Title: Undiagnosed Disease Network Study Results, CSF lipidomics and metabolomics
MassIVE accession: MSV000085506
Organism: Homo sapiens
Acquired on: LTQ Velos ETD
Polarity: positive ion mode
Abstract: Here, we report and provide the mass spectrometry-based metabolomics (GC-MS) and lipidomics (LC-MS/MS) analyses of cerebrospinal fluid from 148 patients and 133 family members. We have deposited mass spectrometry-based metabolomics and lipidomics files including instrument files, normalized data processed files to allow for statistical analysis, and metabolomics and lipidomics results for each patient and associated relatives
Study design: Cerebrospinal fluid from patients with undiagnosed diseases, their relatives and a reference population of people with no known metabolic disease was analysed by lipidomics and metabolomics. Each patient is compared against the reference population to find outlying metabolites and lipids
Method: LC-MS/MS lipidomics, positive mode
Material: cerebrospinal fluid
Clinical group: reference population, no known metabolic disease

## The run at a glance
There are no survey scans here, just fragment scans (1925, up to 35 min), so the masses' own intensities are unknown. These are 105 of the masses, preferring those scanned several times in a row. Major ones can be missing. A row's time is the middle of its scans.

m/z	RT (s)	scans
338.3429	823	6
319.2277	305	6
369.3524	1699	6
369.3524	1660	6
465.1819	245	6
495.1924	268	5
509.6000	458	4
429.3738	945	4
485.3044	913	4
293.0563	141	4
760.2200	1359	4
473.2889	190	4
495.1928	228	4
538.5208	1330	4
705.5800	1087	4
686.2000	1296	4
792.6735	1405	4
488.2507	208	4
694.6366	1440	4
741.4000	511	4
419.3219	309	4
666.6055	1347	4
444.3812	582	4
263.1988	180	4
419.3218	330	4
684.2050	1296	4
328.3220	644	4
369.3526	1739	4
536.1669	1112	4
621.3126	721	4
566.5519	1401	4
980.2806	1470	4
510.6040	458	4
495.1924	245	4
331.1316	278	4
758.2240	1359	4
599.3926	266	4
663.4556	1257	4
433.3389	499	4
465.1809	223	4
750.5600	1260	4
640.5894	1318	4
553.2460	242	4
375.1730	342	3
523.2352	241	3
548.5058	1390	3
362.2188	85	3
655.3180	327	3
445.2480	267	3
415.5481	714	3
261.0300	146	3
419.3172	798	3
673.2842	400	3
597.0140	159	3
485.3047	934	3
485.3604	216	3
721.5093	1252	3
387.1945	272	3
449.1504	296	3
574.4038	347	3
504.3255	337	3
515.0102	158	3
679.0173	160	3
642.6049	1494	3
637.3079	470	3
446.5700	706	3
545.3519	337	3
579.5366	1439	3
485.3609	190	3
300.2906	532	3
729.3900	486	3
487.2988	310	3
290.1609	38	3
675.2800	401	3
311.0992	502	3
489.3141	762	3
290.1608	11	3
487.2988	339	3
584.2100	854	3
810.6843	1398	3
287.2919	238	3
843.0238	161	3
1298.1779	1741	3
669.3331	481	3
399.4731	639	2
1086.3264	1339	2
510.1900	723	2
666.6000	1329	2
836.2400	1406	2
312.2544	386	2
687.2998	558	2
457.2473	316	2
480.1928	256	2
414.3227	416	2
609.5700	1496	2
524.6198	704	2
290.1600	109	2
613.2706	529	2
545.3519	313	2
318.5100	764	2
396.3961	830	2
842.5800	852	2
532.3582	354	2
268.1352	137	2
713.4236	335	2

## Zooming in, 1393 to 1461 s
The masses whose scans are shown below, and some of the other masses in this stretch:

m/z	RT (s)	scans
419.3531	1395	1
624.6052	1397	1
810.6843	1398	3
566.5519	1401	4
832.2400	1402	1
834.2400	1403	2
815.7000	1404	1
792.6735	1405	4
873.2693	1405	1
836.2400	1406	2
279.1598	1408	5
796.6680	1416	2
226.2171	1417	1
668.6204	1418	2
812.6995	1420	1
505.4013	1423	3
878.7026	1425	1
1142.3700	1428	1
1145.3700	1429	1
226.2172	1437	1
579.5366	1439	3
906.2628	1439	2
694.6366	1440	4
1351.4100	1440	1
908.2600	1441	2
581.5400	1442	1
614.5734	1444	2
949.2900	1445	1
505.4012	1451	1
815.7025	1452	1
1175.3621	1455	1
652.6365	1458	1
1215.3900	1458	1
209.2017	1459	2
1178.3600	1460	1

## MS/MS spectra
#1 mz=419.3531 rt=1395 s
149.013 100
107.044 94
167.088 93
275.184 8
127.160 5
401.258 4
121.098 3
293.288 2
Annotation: Tentative composition C27H47O3+. This scan alone may not settle the call. Some main peaks are unassigned, so the spectrum may be mixed.

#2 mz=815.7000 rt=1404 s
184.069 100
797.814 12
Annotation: Ion formula C47H96N2O6P+; adduct and structure open. This scan alone may not settle the call.

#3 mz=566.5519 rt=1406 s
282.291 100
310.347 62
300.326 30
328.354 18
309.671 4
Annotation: A weak lead: Cer 36:1;O2, C36H71NO3, [M+H]+.
Peak assignments:
  300.326 = C19H42NO+
  310.347 = C21H44N+

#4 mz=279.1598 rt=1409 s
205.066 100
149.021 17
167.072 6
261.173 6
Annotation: Ion formula C16H23O4+; adduct and structure open. This scan alone may not settle the call. Some main peaks are unassigned, so the spectrum may be mixed.

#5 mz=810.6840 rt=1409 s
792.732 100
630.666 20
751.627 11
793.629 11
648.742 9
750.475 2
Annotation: Tentative composition C48H92NO8+. Some main peaks are unassigned, so the spectrum may be mixed.

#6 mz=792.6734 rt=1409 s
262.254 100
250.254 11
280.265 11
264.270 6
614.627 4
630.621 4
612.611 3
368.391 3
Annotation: A weak lead: HexCer 42:2;O2, C48H91NO8, [M+H-H2O]+.
Peak assignments:
  250.254 = C17H32N+
  262.254 = C18H32N+
  264.270 = C18H34N+
  280.265 = C18H34NO+
  614.627 = C42H80NO+ (loss of C6H10O6)

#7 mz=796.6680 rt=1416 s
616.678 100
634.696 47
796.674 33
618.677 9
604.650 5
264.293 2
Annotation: Ion C47H90NO8+, likely [M+H]+ of C47H89NO8; structure open. Class: Sphingolipids. This scan alone may not settle the call.
Peak assignments:
  616.678 = C43H86N+ (loss of C4H4O8)
  796.674 = precursor

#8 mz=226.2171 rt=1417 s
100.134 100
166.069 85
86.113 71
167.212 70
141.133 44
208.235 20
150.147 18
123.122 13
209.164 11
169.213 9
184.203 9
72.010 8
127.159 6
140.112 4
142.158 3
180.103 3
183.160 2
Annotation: Tentative composition C14H28NO+. This scan alone may not settle the call.

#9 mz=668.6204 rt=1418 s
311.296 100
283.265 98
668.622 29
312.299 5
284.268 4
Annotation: Tentative composition C41H82NO5+.
Peak assignments:
  283.265 = C18H35O2+
  311.296 = C20H39O2+
  668.622 = precursor

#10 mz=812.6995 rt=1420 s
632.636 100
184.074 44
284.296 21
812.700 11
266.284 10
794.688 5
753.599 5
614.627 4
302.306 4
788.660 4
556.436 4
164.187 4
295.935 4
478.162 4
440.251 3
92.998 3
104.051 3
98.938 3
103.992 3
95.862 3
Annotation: C48H93NO8, [M+H]+: HexCer 42:1;O2 or an isomer (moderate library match). (hexosylceramide).
Peak assignments:
  266.284 = C18H36N+
  284.296 = C18H38NO+
  302.306 = C18H40NO2+
  614.627 = C42H80NO+ (loss of C6H14O7)
  632.636 = C42H82NO2+ (loss of C6H12O6)
  794.688 = C48H92NO7+ (loss of H2O)
  812.700 = precursor

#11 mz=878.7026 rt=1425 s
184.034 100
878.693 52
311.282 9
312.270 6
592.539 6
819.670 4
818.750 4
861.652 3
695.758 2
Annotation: Tentative composition C52H97NO7P+. This scan alone may not settle the call. Some main peaks are unassigned, so the spectrum may be mixed.

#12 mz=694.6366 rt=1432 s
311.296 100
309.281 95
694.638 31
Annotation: Tentative composition C43H84NO5+.
Peak assignments:
  309.281 = C20H37O2+
  311.296 = C20H39O2+
  694.638 = precursor

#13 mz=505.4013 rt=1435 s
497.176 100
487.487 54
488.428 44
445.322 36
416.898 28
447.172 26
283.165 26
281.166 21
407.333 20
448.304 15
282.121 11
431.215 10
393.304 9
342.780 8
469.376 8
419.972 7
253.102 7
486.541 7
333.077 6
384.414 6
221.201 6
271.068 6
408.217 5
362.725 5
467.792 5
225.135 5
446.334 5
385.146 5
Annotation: Tentative composition C30H53N2O4+. This scan alone may not settle the call.

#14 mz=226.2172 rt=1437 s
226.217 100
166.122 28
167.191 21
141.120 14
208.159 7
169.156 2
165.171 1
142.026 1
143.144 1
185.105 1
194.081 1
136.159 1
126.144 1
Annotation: Tentative composition C14H28NO+. This scan alone may not settle the call.

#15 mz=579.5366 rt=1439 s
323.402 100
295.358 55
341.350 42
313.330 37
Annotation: Ion formula C37H71O4+; adduct and structure open. This scan alone may not settle the call.

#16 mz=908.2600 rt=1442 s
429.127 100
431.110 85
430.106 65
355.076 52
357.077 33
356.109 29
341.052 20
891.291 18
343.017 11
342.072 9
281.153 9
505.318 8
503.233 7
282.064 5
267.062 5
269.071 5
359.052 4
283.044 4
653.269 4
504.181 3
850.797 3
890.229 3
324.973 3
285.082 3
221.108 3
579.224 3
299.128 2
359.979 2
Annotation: Reads as siloxane background ion. This scan alone may not settle the call.

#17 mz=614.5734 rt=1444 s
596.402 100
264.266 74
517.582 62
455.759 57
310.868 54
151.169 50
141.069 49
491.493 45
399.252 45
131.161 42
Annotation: Tentative composition C37H76NO5+. This scan alone may not settle the call.

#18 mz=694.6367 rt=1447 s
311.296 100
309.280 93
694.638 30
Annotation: Tentative composition C43H84NO5+.
Candidates for C43H84NO5 [M]+, with the chance of each:
  CCCCCCCCC=CCCCCCCCC(=O)OCC[N+](C)(CCO)CCOC(=O)CCCCCCCCCCCCCCCCC: 48%
  something else: 52%
Peak assignments:
  309.280 = C20H37O2+
  311.296 = C20H39O2+
  694.638 = precursor

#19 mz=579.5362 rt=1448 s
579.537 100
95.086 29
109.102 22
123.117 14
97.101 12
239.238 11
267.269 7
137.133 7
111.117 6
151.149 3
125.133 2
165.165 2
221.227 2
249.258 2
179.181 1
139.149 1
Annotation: Tentative composition C37H71O4+.
Peak assignments:
  95.086 = C7H11+
  97.101 = C7H13+
  109.102 = C8H13+
  111.117 = C8H15+
  123.117 = C9H15+
  125.133 = C9H17+
  137.133 = C10H17+
  151.149 = C11H19+
  165.165 = C12H21+
  221.227 = C16H29+
  239.238 = C16H31O+
  249.258 = C18H33+
  267.269 = C18H35O+
  579.537 = precursor

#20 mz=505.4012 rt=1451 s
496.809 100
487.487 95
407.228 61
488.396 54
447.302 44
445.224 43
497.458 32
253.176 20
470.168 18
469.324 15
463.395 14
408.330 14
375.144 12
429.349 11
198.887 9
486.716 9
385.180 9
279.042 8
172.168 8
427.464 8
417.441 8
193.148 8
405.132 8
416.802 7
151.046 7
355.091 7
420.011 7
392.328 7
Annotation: Tentative composition C30H53N2O4+. This scan alone may not settle the call.

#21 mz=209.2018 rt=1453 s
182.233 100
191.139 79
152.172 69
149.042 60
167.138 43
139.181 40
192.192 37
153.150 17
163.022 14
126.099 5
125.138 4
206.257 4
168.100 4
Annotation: Ion formula C13H25N2+; adduct and structure open. This scan alone may not settle the call.

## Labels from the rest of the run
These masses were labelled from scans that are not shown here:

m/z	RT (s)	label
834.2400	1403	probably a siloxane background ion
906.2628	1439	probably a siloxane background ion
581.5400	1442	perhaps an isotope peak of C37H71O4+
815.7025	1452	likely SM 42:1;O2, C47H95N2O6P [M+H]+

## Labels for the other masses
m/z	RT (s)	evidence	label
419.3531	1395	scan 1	tentatively C27H47O3+ (the spectrum may be mixed)
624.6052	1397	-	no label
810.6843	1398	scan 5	tentatively C48H92NO8+ (the spectrum may be mixed)
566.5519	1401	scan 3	tentatively Cer 36:1;O2, C36H71NO3 [M+H]+
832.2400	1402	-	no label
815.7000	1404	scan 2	probably C47H96N2O6P+
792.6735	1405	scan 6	tentatively HexCer 42:2;O2, C48H91NO8 [M+H-H2O]+
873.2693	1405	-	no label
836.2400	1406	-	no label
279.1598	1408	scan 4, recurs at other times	probably C16H23O4+ (the spectrum may be mixed) (perhaps background, or a peak's tail)
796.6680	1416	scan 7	probably C47H89NO8 [M+H]+
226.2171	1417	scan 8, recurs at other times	tentatively C14H28NO+ (perhaps background, or a peak's tail)
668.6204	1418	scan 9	tentatively C41H82NO5+
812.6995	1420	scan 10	tentatively HexCer 42:1;O2 or an isomer, C48H93NO8 [M+H]+
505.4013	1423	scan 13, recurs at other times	tentatively C30H53N2O4+ (perhaps background, or a peak's tail)
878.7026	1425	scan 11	tentatively C52H97NO7P+ (the spectrum may be mixed)
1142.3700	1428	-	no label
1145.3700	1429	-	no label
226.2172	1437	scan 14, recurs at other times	tentatively C14H28NO+ (perhaps background, or a peak's tail)
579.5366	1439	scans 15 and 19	probably C37H71O4+
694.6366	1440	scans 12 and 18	tentatively C43H84NO5+
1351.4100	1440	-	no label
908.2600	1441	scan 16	probably a siloxane background ion
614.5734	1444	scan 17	tentatively C37H76NO5+
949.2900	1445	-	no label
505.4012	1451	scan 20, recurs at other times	tentatively C30H53N2O4+ (perhaps background, or a peak's tail)
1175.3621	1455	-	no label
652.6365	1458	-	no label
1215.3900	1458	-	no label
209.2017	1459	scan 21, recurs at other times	probably C13H25N2+ (perhaps background, or a peak's tail)
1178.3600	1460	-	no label